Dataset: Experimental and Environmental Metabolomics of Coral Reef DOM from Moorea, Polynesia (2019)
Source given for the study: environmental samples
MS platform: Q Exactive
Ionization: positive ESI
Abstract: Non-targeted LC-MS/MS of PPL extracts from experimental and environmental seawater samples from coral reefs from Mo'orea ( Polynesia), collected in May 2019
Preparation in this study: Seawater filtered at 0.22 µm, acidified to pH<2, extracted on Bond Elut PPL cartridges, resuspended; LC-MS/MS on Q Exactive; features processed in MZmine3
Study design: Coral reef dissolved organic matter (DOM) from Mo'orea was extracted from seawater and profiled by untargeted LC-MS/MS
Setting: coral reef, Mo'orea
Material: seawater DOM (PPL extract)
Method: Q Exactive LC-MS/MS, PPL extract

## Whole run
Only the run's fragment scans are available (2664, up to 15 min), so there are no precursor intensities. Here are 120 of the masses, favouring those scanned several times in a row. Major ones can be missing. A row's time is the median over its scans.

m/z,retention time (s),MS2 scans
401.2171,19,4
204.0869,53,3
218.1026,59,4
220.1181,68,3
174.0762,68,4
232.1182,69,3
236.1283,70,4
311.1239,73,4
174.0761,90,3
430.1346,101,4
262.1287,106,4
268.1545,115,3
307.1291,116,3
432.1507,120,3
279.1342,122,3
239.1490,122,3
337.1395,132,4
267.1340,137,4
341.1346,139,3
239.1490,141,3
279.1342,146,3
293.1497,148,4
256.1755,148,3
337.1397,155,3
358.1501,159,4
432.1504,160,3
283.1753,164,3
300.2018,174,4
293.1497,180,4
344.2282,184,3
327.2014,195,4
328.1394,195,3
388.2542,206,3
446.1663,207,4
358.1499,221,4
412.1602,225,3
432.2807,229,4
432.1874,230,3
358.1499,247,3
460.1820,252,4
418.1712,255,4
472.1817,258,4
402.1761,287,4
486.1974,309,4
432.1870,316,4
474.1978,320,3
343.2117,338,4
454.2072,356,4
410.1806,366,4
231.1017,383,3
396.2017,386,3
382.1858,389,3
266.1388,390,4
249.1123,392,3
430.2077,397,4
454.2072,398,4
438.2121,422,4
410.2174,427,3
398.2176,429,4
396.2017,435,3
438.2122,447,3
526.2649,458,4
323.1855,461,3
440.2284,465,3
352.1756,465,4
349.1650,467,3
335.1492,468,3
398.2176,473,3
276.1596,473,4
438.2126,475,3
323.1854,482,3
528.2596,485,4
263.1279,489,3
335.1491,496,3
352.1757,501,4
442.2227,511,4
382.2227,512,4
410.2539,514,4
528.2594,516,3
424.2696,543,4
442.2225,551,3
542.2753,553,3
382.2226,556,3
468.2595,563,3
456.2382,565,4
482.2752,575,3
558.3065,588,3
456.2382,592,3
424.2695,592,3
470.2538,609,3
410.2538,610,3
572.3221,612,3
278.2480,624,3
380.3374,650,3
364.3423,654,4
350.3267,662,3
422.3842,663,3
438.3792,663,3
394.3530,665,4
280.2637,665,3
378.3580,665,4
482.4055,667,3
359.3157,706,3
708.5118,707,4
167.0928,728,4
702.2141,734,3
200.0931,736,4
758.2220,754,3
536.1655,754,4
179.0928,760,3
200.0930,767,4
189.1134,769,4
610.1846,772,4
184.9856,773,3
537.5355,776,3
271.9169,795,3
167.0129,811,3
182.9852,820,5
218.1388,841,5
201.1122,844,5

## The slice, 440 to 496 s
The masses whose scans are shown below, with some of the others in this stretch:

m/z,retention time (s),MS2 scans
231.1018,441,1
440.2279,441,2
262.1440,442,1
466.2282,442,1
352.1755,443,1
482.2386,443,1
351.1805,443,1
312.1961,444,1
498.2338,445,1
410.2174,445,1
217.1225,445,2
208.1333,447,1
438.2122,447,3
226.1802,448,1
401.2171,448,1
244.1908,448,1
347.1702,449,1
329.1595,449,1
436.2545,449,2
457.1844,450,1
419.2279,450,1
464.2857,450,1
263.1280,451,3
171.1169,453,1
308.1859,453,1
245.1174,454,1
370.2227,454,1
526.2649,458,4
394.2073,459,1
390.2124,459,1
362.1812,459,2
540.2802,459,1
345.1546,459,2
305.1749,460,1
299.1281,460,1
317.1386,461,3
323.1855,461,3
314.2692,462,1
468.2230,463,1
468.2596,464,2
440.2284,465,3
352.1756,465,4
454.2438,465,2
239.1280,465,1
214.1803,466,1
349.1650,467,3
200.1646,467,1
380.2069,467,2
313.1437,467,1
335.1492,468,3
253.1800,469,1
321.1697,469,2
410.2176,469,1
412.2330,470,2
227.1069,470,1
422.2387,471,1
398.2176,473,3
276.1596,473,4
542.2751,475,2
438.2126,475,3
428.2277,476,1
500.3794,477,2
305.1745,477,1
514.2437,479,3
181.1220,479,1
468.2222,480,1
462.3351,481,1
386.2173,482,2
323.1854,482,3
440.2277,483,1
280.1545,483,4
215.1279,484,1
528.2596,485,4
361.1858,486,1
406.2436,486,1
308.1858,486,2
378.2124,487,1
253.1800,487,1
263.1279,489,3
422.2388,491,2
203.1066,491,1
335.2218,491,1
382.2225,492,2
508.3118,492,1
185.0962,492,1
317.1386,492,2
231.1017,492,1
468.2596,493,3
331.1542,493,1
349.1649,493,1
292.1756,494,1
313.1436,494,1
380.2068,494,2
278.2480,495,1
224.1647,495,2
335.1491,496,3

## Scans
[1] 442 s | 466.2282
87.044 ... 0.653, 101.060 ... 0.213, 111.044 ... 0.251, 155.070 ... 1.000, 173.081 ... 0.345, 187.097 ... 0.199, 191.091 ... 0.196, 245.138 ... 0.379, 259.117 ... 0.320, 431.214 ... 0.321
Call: Tentatively CC(O)CC(=O)OC(C)CC(=O)OC(C)CC(=O)OC(C)CC(=O)OC(C)CC(=O)O or a related isomer (C20H32O11, [M+NH4]+).
Peaks: 87.044 C4H7O2+; 101.060 C5H9O2+; 111.044 C6H7O2+; 155.070 C8H11O3+; 173.081 C8H13O4+; 187.097 C9H15O4+; 191.091 C8H15O5+; 245.138 C12H21O5+; 259.117 C12H19O6+
Ranked candidates for C20H32O11 [M+NH4]+: 0.29 CC(O)CC(=O)OC(C)CC(=O)OC(C)CC(=O)OC(C)CC(=O)OC(C)CC(=O)O; 0.71 not listed

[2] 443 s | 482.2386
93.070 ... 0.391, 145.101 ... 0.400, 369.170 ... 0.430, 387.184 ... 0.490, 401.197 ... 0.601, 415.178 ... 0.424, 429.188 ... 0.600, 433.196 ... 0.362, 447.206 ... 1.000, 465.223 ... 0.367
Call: Composition C24H36NO9+; not identified further.
Peaks: 93.070 C7H9+; 145.101 C11H13+; 369.170 C22H25O5+; 401.197 C23H29O6+

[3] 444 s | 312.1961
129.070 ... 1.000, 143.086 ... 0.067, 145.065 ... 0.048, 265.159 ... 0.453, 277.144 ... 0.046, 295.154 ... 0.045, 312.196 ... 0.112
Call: Composition C20H26NO2+; not identified further.
Peaks: 129.070 C10H9+; 143.086 C11H11+; 145.065 C10H9O+; 265.159 C19H21O+ loss of CH5NO; 312.196 C20H26NO2+ precursor

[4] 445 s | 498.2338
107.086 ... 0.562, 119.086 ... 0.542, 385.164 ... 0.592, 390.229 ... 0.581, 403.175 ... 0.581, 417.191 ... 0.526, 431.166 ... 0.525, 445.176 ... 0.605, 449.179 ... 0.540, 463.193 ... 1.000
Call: Composition C24H36NO10+; not identified further.
Peaks: 107.086 C8H11+; 119.086 C9H11+; 385.164 C22H25O6+; 390.229 C22H32NO5+; 403.175 C22H27O7+; 417.191 C23H29O7+

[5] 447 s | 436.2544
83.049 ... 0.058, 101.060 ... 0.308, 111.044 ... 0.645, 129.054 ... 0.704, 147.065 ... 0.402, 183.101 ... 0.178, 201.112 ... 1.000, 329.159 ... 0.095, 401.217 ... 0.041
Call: [M+NH4]+ of C20H34O9; best candidate, uncertain: (AA-BD)2 linear, O=C(O)CCCCC(=O)OCCCCOC(=O)CCCCC(=O)OCCCCO.
Peaks: 83.049 C5H7O+; 101.060 C5H9O2+; 111.044 C6H7O2+; 129.054 C6H9O3+; 147.065 C6H11O4+; 183.101 C10H15O3+; 201.112 C10H17O4+; 401.217 C20H33O8+ loss of H2O + NH3
Ranked candidates for C20H34O9 [M+NH4]+: 0.63 (AA-BD)2 linear, O=C(O)CCCCC(=O)OCCCCOC(=O)CCCCC(=O)OCCCCO; 0.37 not listed

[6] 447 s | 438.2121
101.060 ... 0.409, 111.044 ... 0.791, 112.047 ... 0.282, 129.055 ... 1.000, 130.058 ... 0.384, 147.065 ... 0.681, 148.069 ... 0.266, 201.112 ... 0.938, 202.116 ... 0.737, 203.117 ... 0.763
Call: Likely formula C22H28O8 ([M+NH4]+, ion C22H32NO8+). A better scan would help confirm this.
Peaks: 101.060 C5H9O2+; 111.044 C6H7O2+; 129.055 C6H9O3+; 147.065 C6H11O4+; 201.112 C10H17O4+

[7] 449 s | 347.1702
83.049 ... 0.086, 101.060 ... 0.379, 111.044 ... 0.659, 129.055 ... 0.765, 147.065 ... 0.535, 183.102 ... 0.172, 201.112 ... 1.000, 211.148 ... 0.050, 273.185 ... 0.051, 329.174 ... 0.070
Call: Likely formula C16H26O8 ([M+H]+, ion C16H27O8+).
Peaks: 83.049 C5H7O+; 101.060 C5H9O2+; 111.044 C6H7O2+; 129.055 C6H9O3+; 147.065 C6H11O4+; 183.102 C10H15O3+; 201.112 C10H17O4+
Ranked candidates for C16H26O8 [M+H]+: 0.41 6-[4-(5-carboxypentanoyloxy)butoxy]-6-oxohexanoic acid, O=C(O)CCCCC(=O)OCCCCOC(=O)CCCCC(=O)O; 0.15 6-[3-(5-carboxypentanoyloxy)butoxy]-6-oxohexanoic acid, CC(CCOC(=O)CCCCC(=O)O)OC(=O)CCCCC(=O)O; 0.05 CC(COC(=O)CCCCC(=O)O)COC(=O)CCCCC(=O)O; 0.39 not listed

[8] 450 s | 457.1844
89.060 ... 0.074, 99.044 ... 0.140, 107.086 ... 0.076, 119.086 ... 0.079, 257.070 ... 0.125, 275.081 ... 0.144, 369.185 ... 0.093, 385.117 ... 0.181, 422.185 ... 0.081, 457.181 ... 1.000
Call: Appears at about the same time as scan 5, and the two masses fit one molecule, C20H34O9, as [M+NH4]+ there and [M+K]+ here. Going by this scan only: Likely formula C23H30O8 ([M+Na]+, ion C23H30NaO8+). This ion alone may not settle the call.
Peaks: 89.060 C4H9O2+; 99.044 C5H7O2+; 107.086 C8H11+; 119.086 C9H11+; 457.181 C23H30NaO8+ precursor

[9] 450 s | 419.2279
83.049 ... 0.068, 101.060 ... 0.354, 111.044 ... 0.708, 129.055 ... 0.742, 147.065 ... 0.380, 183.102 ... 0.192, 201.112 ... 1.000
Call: Elutes with scan 5, and the two masses fit one molecule, C20H34O9, as [M+NH4]+ there and [M+H]+ here. [M+H]+ of C20H34O9. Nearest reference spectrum (AA-BD)2 linear, O=C(O)CCCCC(=O)OCCCCOC(=O)CCCCC(=O)OCCCCO; the fit is partial, so an isomer is as likely.
Peaks: 83.049 C5H7O+; 101.060 C5H9O2+; 111.044 C6H7O2+; 129.055 C6H9O3+; 147.065 C6H11O4+; 183.102 C10H15O3+; 201.112 C10H17O4+

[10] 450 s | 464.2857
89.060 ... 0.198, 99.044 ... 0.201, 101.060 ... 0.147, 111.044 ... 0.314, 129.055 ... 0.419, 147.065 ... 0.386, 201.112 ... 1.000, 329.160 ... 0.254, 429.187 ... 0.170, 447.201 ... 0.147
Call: Likely formula C22H38O9 ([M+NH4]+, ion C22H42NO9+).
Peaks: 89.060 C4H9O2+; 99.044 C5H7O2+; 101.060 C5H9O2+; 111.044 C6H7O2+; 129.055 C6H9O3+; 147.065 C6H11O4+; 201.112 C10H17O4+

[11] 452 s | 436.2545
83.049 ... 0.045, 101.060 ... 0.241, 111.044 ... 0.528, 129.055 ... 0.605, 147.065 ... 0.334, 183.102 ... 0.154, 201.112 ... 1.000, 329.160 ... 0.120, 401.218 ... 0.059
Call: [M+NH4]+ of C20H34O9; best candidate, uncertain: (AA-BD)2 linear, O=C(O)CCCCC(=O)OCCCCOC(=O)CCCCC(=O)OCCCCO.
Peaks: 83.049 C5H7O+; 101.060 C5H9O2+; 111.044 C6H7O2+; 129.055 C6H9O3+; 147.065 C6H11O4+; 183.102 C10H15O3+; 201.112 C10H17O4+; 401.218 C20H33O8+ loss of H2O + NH3
Ranked candidates for C20H34O9 [M+NH4]+: 0.63 (AA-BD)2 linear, O=C(O)CCCCC(=O)OCCCCOC(=O)CCCCC(=O)OCCCCO; 0.37 not listed

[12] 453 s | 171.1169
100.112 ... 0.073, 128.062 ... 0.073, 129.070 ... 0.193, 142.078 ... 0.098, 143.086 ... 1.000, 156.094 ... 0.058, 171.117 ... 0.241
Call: Composition C13H15+; not identified further.
Peaks: 129.070 C10H9+ loss of C3H6; 143.086 C11H11+ loss of C2H4; 171.117 C13H15+ precursor

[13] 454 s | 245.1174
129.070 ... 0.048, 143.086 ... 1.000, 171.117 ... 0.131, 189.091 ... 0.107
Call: Composition C15H17O3+; not identified further.
Peaks: 129.070 C10H9+; 143.086 C11H11+; 171.117 C13H15+ loss of C2H2O3; 189.091 C12H13O2+ loss of C3H4O

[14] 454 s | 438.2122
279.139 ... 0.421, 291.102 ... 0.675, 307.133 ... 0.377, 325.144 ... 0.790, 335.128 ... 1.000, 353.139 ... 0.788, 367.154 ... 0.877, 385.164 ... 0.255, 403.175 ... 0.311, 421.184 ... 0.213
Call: Likely formula C22H28O8 ([M+NH4]+, ion C22H32NO8+). Class: Prenol lipids.
Peaks: 279.139 C19H19O2+; 291.102 C19H15O3+; 307.133 C20H19O3+; 325.144 C20H21O4+; 335.128 C21H19O4+; 353.139 C21H21O5+; 367.154 C22H23O5+; 385.164 C22H25O6+ loss of 2 H2O + NH3; 403.175 C22H27O7+ loss of H2O + NH3

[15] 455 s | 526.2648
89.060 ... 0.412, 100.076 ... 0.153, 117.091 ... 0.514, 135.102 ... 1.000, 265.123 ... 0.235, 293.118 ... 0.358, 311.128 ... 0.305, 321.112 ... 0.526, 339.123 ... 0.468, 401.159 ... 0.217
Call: Likely formula C26H36O10 ([M+NH4]+, ion C26H40NO10+).
Peaks: 89.060 C4H9O2+; 117.091 C6H13O2+; 135.102 C6H15O3+; 265.123 C18H17O2+

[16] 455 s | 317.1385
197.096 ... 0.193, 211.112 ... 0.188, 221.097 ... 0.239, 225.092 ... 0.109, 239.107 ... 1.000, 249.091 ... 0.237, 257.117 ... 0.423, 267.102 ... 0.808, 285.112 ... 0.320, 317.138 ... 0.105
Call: Composition C18H21O5+; not identified further. May be an in-source fragment.
Peaks: 197.096 C14H13O+; 211.112 C15H15O+; 221.097 C16H13O+; 225.092 C15H13O2+ loss of C3H8O3; 239.107 C16H15O2+ loss of C2H6O3; 249.091 C17H13O2+; 257.117 C16H17O3+ loss of C2H4O2; 267.102 C17H15O3+; 285.112 C17H17O4+ loss of CH4O; 317.138 C18H21O5+ precursor

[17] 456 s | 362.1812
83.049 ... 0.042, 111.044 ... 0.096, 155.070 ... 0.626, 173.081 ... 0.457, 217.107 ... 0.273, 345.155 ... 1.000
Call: Likely formula C16H24O8 ([M+NH4]+, ion C16H28NO8+).
Peaks: 83.049 C5H7O+; 111.044 C6H7O2+; 155.070 C8H11O3+; 173.081 C8H13O4+; 217.107 C10H17O5+; 345.155 C16H25O8+ loss of NH3
Ranked candidates for C16H24O8 [M+NH4]+: 0.44 1,4,11,14-tetraoxacycloicosane-5,10,15,20-tetrone, O=C1CCCCC(=O)OCCOC(=O)CCCCC(=O)OCCO1; 0.03 1,6,11,16-tetraoxacycloicosane-2,5,12,15-tetrone, O=C1CCC(=O)OCCCCOC(=O)CCC(=O)OCCCCO1; 0.53 not listed

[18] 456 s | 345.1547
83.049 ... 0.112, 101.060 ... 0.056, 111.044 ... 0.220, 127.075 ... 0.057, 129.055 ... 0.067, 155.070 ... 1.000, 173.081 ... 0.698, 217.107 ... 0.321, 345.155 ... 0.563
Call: Elutes with scan 17, and the two masses fit one molecule, C16H24O8, as [M+NH4]+ there and [M+H]+ here. So this ion is probably C16H25O8+.
Peaks: 83.049 C5H7O+; 101.060 C5H9O2+; 111.044 C6H7O2+; 127.075 C7H11O2+; 129.055 C6H9O3+; 155.070 C8H11O3+; 173.081 C8H13O4+; 217.107 C10H17O5+; 345.155 C16H25O8+ precursor

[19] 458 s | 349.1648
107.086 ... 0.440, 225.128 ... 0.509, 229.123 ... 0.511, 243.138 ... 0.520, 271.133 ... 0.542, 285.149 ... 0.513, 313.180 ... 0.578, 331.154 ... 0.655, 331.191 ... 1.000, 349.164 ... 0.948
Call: Likely formula C19H24O6 ([M+H]+, ion C19H25O6+).
Peaks: 107.086 C8H11+; 225.128 C16H17O+; 229.123 C15H17O2+; 243.138 C16H19O2+; 271.133 C17H19O3+ loss of C2H6O3; 285.149 C18H21O3+ loss of CH2O2 + H2O; 331.154 C19H23O5+ loss of H2O; 349.164 C19H25O6+ precursor

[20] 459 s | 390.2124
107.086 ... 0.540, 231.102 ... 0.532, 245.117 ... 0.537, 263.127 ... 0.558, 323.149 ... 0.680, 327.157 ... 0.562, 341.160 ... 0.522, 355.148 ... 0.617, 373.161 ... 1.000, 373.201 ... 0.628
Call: Likely formula C18H28O8 ([M+NH4]+, ion C18H32NO8+).
Peaks: 107.086 C8H11+; 245.117 C15H17O3+; 263.127 C15H19O4+; 323.149 C17H23O6+; 341.160 C17H25O7+

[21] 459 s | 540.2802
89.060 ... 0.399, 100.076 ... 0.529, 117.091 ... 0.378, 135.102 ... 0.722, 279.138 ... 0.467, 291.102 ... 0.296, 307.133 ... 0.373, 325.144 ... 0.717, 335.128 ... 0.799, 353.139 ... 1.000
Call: Ion formula probably C27H42NO10+.
Peaks: 89.060 C4H9O2+; 117.091 C6H13O2+; 135.102 C6H15O3+; 279.138 C19H19O2+; 291.102 C19H15O3+

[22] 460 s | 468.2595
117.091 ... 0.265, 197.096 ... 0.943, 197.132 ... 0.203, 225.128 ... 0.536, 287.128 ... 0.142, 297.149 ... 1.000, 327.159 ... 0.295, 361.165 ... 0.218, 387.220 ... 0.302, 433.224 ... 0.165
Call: Likely formula C24H34O8 ([M+NH4]+, ion C24H38NO8+). A better scan would help confirm this.
Peaks: 117.091 C6H13O2+; 197.096 C14H13O+; 197.132 C15H17+; 225.128 C16H17O+

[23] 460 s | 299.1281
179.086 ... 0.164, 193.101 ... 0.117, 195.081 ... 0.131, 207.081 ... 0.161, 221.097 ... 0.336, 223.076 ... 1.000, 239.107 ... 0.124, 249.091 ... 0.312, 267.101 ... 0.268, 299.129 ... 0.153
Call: Composition C18H19O4+; not identified further.
Peaks: 179.086 C14H11+; 193.101 C15H13+; 195.081 C14H11O+; 207.081 C15H11O+ loss of C3H8O3; 221.097 C16H13O+ loss of C2H6O3; 223.076 C15H11O2+ loss of C3H8O2; 239.107 C16H15O2+ loss of C2H4O2; 249.091 C17H13O2+; 299.129 C18H19O4+ precursor

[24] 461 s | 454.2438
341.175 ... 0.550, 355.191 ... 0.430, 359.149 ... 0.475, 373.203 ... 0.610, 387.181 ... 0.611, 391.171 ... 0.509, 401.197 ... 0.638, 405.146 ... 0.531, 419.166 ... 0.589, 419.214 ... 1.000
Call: Composition C23H36NO8+; not identified further.
Peaks: 341.175 C21H25O4+; 355.191 C22H27O4+; 359.149 C20H23O6+; 387.181 C22H27O6+; 401.197 C23H29O6+ loss of 2 H2O + NH3

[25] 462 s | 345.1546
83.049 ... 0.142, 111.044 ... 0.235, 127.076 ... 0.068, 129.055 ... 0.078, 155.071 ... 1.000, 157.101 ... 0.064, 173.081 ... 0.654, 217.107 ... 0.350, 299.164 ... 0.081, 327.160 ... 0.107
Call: Appears at about the same time as scan 17, and together they fit one molecule, C16H24O8, as [M+NH4]+ there and [M+H]+ here. Without that clue: The ion at 173.081 would be the monomer if this is a proton-bound dimer. Candidate ion formulas, none certain: C16H25O8+ 0.78. Top candidate: [M+H]+ of C16H24O8. Assuming C16H25O8+: assigned product ions: 217.107 C10H17O5+, 173.081 C8H13O4+, 157.101 C12H13+, 155.071 C8H11O3+, 129.055 C6H9O3+, 127.076 C7H11O2+, 111.044 C6H7O2+, 83.049 C5H7O+.

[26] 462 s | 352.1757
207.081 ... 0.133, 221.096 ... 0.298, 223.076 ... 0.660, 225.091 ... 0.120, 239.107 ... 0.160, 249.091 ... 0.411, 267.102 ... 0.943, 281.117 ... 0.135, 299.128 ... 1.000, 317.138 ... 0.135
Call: Likely formula C18H22O6 ([M+NH4]+, ion C18H26NO6+).
Peaks: 207.081 C15H11O+; 221.096 C16H13O+; 223.076 C15H11O2+; 225.091 C15H13O2+; 239.107 C16H15O2+; 249.091 C17H13O2+; 267.102 C17H15O3+; 281.117 C18H17O3+; 299.128 C18H19O4+ loss of 2 H2O + NH3; 317.138 C18H21O5+ loss of H2O + NH3

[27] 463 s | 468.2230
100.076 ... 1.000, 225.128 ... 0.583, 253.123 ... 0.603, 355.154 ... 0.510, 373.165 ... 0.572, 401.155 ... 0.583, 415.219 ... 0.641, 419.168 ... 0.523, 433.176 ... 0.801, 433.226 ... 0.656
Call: Ion formula probably C23H34NO9+.
Peaks: 225.128 C16H17O+; 253.123 C17H17O2+; 355.154 C21H23O5+; 373.165 C21H25O6+

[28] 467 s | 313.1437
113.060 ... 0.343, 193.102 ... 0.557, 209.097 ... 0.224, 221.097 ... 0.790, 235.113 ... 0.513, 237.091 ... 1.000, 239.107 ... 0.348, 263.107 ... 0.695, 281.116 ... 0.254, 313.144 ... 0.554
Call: Appears at about the same time as scan 19, and together they fit one molecule, C19H24O6, as [M+H]+ there and [M+H-2H2O]+ here. That would make the ion C19H21O4+.
Peaks: 113.060 C6H9O2+; 193.102 C15H13+; 209.097 C15H13O+; 221.097 C16H13O+ loss of C3H8O3; 237.091 C16H13O2+ loss of C3H8O2; 239.107 C16H15O2+ loss of C3H6O2; 263.107 C18H15O2+; 313.144 C19H21O4+ precursor

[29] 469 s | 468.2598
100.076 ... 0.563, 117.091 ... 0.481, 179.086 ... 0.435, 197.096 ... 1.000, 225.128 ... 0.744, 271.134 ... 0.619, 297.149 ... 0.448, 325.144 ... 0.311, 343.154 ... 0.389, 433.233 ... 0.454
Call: Composition C24H38NO8+; not identified further. A better scan would help confirm this.
Peaks: 117.091 C6H13O2+; 179.086 C14H11+; 197.096 C14H13O+; 225.128 C16H17O+

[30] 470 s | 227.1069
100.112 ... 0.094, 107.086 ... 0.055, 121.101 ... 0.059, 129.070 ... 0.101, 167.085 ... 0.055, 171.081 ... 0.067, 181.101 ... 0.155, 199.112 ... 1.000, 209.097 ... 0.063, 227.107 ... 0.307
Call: Composition C15H15O2+; not identified further.
Peaks: 107.086 C8H11+; 129.070 C10H9+ loss of C5H6O2; 167.085 C13H11+ loss of C2H4O2; 171.081 C12H11O+ loss of C3H4O; 181.101 C14H13+ loss of CH2O2; 199.112 C14H15O+ loss of CO; 209.097 C15H13O+ loss of H2O; 227.107 C15H15O2+ precursor

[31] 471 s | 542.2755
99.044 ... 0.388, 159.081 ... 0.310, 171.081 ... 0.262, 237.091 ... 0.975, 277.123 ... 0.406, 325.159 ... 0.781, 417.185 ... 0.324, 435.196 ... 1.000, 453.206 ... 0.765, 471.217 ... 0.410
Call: Low-mass fragments fit 99.044 C5H7O2+.

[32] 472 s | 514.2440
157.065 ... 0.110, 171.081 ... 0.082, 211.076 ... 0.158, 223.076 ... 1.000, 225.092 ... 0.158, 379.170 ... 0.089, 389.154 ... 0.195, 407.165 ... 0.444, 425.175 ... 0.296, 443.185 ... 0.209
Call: Likely formula C28H32O8 ([M+NH4]+, ion C28H36NO8+).
Peaks: 157.065 C11H9O+; 171.081 C12H11O+; 211.076 C14H11O2+; 223.076 C15H11O2+; 225.092 C15H13O2+; 379.170 C27H23O2+; 425.175 C28H25O4+; 443.185 C28H27O5+

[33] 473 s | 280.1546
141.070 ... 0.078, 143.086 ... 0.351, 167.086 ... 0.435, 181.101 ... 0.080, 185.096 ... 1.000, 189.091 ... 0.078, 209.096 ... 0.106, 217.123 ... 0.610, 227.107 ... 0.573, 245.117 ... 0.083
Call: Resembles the [M+NH4]+ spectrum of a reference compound (C=C1C(=O)OC2C1CCC(C)C1(CCC(=O)O1)C2(C)O, m/z 298.1649); the precursor differs by -H2O. 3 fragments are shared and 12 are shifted. That gives C15H22NO4+. Treat the relationship as a lead only.
Peaks: 141.070 C11H9+; 143.086 C11H11+; 167.086 C13H11+; 181.101 C14H13+; 185.096 C13H13O+; 189.091 C12H13O2+ loss of C3H9NO2; 209.096 C15H13O+; 217.123 C14H17O2+ loss of CH5NO2; 227.107 C15H15O2+ loss of 2 H2O + NH3; 245.117 C15H17O3+ loss of H2O + NH3

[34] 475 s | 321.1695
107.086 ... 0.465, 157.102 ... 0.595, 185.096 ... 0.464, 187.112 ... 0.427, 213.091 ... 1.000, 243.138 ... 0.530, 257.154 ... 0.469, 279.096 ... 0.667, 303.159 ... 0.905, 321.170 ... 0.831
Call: Composition C18H25O5+; not identified further.
Peaks: 107.086 C8H11+; 157.102 C12H13+; 185.096 C13H13O+; 187.112 C13H15O+; 243.138 C16H19O2+ loss of C2H6O3; 257.154 C17H21O2+ loss of CH2O2 + H2O; 303.159 C18H23O4+ loss of H2O; 321.170 C18H25O5+ precursor

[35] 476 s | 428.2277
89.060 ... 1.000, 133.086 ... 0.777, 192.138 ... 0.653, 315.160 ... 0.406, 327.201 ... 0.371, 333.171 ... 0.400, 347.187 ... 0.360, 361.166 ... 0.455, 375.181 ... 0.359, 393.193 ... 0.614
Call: Ion formula probably C21H34NO8+.
Peaks: 89.060 C4H9O2+; 133.086 C6H13O3+; 192.138 C12H18NO+; 315.160 C19H23O4+; 361.166 C20H25O6+; 375.181 C21H27O6+ loss of 2 H2O + NH3

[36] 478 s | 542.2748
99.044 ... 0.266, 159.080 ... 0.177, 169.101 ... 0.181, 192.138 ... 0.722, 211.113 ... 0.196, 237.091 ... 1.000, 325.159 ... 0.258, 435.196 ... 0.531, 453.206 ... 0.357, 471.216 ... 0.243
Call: Low-mass fragments fit 169.101 C13H13+, 159.080 C11H11O+, 99.044 C5H7O2+.

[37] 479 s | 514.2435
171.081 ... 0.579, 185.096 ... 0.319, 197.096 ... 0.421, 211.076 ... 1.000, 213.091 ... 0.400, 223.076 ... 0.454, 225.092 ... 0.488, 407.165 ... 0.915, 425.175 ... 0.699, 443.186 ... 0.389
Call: Composition C28H36NO8+; not identified further.
Peaks: 171.081 C12H11O+; 185.096 C13H13O+; 197.096 C14H13O+; 211.076 C14H11O2+; 213.091 C14H13O2+; 223.076 C15H11O2+; 225.092 C15H13O2+; 425.175 C28H25O4+; 443.186 C28H27O5+

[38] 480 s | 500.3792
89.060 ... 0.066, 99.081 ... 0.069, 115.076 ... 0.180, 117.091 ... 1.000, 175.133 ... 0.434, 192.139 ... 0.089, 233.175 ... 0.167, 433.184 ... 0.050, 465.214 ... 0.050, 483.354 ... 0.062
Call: Likely PPG (8), CC(O)COC(C)COC(C)COC(C)COC(C)COC(C)COC(C)COC(C)CO (C24H50O9, [M+NH4]+).
Peaks: 89.060 C4H9O2+; 99.081 C6H11O+; 115.076 C6H11O2+; 117.091 C6H13O2+; 175.133 C9H19O3+; 192.139 C12H18NO+; 233.175 C12H25O4+; 483.354 C24H51O9+ loss of NH3
Ranked candidates for C24H50O9 [M+NH4]+: 0.72 PPG (8), CC(O)COC(C)COC(C)COC(C)COC(C)COC(C)COC(C)COC(C)CO; 0.05 OCCCOCCCOCCCOCCCOCCCOCCCOCCCOCCCO; 0.04 CC(O)COC(C)COC(C)COC(C)COCC(C)OCC(C)OCC(C)OCC(C)O; 0.19 not listed

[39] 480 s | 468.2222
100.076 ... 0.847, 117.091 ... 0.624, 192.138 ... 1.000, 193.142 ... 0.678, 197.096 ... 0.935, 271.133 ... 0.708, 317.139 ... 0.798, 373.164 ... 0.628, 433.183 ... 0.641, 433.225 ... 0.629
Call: Composition C23H34NO9+; not identified further. A better scan would help confirm this.
Peaks: 117.091 C6H13O2+; 192.138 C12H18NO+; 197.096 C14H13O+; 271.133 C17H19O3+; 317.139 C18H21O5+; 373.164 C21H25O6+

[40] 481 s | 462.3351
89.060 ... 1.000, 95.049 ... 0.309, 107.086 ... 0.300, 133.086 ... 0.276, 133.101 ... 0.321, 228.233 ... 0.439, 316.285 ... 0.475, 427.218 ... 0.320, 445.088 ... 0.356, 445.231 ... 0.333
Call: Low-mass fragments fit 133.101 C10H13+, 133.086 C6H13O3+, 107.086 C8H11+, 95.049 C6H7O+, 89.060 C4H9O2+. Possible markers: 133.086 (polyethylene glycol unit), 89.060 (polyethylene glycol unit).

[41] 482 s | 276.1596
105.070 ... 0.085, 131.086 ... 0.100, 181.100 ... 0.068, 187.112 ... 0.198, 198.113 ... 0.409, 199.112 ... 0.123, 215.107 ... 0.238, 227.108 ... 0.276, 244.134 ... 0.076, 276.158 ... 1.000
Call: Precursor loses CH4O to 244.134, C6H6 to 198.113. Low-mass fragments fit 131.086 C10H11+, 105.070 C8H9+.

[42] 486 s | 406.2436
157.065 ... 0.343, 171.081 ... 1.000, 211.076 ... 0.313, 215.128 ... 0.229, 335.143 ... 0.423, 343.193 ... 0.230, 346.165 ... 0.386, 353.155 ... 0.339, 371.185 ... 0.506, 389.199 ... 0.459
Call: Likely formula C19H32O8 ([M+NH4]+, ion C19H36NO8+). A better scan would help confirm this.
Peaks: 157.065 C11H9O+; 171.081 C12H11O+; 211.076 C14H11O2+; 215.128 C11H19O4+

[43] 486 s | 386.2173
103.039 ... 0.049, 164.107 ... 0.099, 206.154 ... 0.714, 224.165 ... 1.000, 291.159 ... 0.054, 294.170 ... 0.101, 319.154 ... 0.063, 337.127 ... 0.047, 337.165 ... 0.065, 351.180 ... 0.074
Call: Likely formula C19H31NO7 ([M+H]+, ion C19H32NO7+).
Peaks: 103.039 C4H7O3+; 164.107 C10H14NO+; 206.154 C13H20NO+; 224.165 C13H22NO2+; 291.159 C17H23O4+; 294.170 C16H24NO4+ loss of C3H8O3; 319.154 C18H23O5+; 337.165 C18H25O6+; 351.180 C19H27O6+ loss of H2O + NH3

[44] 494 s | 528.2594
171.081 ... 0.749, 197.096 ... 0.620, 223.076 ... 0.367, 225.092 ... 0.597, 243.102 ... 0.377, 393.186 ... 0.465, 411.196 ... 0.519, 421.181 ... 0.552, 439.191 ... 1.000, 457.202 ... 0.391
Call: Likely formula C29H34O8 ([M+NH4]+, ion C29H38NO8+).
Peaks: 171.081 C12H11O+; 197.096 C14H13O+; 223.076 C15H11O2+; 225.092 C15H13O2+; 243.102 C15H15O3+; 393.186 C28H25O2+; 411.196 C28H27O3+; 439.191 C29H27O4+; 457.202 C29H29O5+

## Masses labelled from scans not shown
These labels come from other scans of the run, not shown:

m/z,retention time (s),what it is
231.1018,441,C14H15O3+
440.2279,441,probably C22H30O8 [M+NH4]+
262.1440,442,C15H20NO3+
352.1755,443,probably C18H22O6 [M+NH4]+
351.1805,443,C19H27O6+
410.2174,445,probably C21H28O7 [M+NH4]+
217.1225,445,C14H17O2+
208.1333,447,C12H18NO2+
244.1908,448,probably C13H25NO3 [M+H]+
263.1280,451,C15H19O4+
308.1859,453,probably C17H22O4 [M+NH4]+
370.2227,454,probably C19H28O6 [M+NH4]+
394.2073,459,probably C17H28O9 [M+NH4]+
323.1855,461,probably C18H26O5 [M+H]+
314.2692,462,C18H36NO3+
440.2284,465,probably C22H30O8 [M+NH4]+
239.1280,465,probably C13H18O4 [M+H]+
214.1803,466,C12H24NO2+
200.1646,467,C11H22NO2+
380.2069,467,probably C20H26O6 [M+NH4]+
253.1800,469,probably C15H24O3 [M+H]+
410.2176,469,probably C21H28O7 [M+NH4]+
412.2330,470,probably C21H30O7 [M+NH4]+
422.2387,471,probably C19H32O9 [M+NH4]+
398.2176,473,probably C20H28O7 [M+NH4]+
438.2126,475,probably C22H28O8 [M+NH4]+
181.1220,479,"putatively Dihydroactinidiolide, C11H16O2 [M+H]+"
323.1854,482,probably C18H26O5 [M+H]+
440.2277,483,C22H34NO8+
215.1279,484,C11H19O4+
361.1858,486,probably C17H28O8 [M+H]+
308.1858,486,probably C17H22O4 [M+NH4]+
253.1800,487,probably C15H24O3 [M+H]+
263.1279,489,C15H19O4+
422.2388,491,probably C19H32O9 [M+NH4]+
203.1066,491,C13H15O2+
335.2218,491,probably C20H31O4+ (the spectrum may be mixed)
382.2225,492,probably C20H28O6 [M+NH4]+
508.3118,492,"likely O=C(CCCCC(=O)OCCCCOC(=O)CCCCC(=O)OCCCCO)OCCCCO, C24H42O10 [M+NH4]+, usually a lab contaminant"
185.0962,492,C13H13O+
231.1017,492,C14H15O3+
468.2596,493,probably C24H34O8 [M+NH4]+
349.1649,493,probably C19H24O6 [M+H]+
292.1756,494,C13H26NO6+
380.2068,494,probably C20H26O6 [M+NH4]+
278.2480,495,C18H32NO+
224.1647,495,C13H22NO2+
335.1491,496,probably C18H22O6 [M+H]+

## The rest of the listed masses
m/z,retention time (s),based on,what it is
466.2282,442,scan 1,"tentatively CC(O)CC(=O)OC(C)CC(=O)OC(C)CC(=O)OC(C)CC(=O)OC(C)CC(=O)O or an isomer, C20H32O11 [M+NH4]+"
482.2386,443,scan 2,C24H36NO9+
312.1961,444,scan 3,C20H26NO2+
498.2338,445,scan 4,C24H36NO10+
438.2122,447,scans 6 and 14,probably C22H28O8 [M+NH4]+
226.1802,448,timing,probably [M+H-H2O]+ of the molecule that gives 244.1908 (C13H25NO3)
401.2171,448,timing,"probably [M+H-H2O]+ of the molecule that gives 419.2279 (tentatively (AA-BD)2 linear or an isomer), usually a lab contaminant"
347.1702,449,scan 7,probably C16H26O8 [M+H]+
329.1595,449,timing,probably [M+H-H2O]+ of the molecule that gives 347.1702 (C16H26O8)
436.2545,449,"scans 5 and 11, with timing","probably [M+NH4]+ of the molecule that gives 419.2279 (tentatively (AA-BD)2 linear or an isomer), usually a lab contaminant"
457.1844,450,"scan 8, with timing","probably C23H30O8 [M+Na]+, though it may just be [M+K]+ of the molecule that gives 419.2279 (tentatively (AA-BD)2 linear or an isomer), usually a lab contaminant"
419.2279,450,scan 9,"tentatively (AA-BD)2 linear or an isomer, C20H34O9 [M+H]+, usually a lab contaminant"
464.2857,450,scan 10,probably C22H38O9 [M+NH4]+
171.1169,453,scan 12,C13H15+
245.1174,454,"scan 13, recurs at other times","C15H17O3+ (perhaps background, or a peak's tail)"
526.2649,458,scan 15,probably C26H36O10 [M+NH4]+
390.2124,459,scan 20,probably C18H28O8 [M+NH4]+
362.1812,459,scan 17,probably C16H24O8 [M+NH4]+
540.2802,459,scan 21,tentatively C27H42NO10+
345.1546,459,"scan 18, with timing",probably [M+H]+ of the molecule that gives 362.1812 (C16H24O8)
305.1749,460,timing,probably [M+H-H2O]+ of the molecule that gives 323.1855 (C18H26O5)
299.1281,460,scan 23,C18H19O4+
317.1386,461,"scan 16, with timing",probably [M+H-H2O]+ of the molecule that gives 352.1756 (C18H22O6)
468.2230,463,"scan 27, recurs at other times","tentatively C23H34NO9+ (perhaps background, or a peak's tail)"
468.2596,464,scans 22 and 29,probably C24H34O8 [M+NH4]+
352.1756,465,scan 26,probably C18H22O6 [M+NH4]+
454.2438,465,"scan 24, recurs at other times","C23H36NO8+ (perhaps background, or a peak's tail)"
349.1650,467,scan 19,probably C19H24O6 [M+H]+
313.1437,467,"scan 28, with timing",probably [M+H-2H2O]+ of the molecule that gives 349.1650 (C19H24O6)
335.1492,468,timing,probably [M+H]+ of the molecule that gives 352.1756 (C18H22O6)
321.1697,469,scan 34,C18H25O5+
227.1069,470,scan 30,C15H15O2+
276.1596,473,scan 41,unassigned
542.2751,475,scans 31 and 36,unassigned
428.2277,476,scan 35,tentatively C21H34NO8+
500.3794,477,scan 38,"likely PPG (8), C24H50O9 [M+NH4]+, usually a lab contaminant"
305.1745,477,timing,probably [M+H-H2O]+ of the molecule that gives 323.1854 (C18H26O5)
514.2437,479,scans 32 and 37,probably C28H32O8 [M+NH4]+
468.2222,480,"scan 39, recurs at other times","probably C23H34NO9+ (perhaps background, or a peak's tail)"
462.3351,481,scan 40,unassigned
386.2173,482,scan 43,probably C19H31NO7 [M+H]+
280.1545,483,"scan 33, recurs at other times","C15H22NO4+ (perhaps background, or a peak's tail)"
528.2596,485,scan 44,probably C29H34O8 [M+NH4]+
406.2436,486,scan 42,probably C19H32O8 [M+NH4]+
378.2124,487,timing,probably [M+NH4]+ of the molecule that gives 361.1858 (C17H28O8)
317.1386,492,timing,probably [M+H-H2O]+ of the molecule that gives 335.1491 (C18H22O6)
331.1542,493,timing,probably [M+H-H2O]+ of the molecule that gives 349.1649 (C19H24O6)
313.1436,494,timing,probably [M+H-2H2O]+ of the molecule that gives 349.1649 (C19H24O6)

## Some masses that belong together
- At 448 s, 2 masses probably come from one molecule, C13H25NO3: 244.1908 [M+H]+ and 226.1802 [M+H-H2O]+.
- At 449 s, 2 masses probably come from one molecule, C16H26O8: 347.1702 [M+H]+ and 329.1595 [M+H-H2O]+.
- At 450 s, 3 masses probably come from one molecule, tentatively (AA-BD)2 linear or an isomer (C20H34O9), usually a lab contaminant: 419.2279 [M+H]+, 436.2545 [M+NH4]+ and 401.2171 [M+H-H2O]+.
- At 459 s, 2 masses probably come from one molecule, C16H24O8: 362.1812 [M+NH4]+ and 345.1546 [M+H]+.
- At 461 s, 2 masses probably come from one molecule, C18H26O5: 323.1855 [M+H]+ and 305.1749 [M+H-H2O]+.
- At 465 s, 3 masses probably come from one molecule, C18H22O6: 352.1756 [M+NH4]+, 335.1492 [M+H]+ and 317.1386 [M+H-H2O]+.
- At 467 s, 2 masses probably come from one molecule, C19H24O6: 349.1650 [M+H]+ and 313.1437 [M+H-2H2O]+.
- At 482 s, 2 masses probably come from one molecule, C18H26O5: 323.1854 [M+H]+ and 305.1745 [M+H-H2O]+.
- At 486 s, 2 masses probably come from one molecule, C17H28O8: 361.1858 [M+H]+ and 378.2124 [M+NH4]+.
- At 493 s, 3 masses probably come from one molecule, C19H24O6: 349.1649 [M+H]+, 331.1542 [M+H-H2O]+ and 313.1436 [M+H-2H2O]+.
- At 496 s, 2 masses probably come from one molecule, C18H22O6: 335.1491 [M+H]+ and 317.1386 [M+H-H2O]+.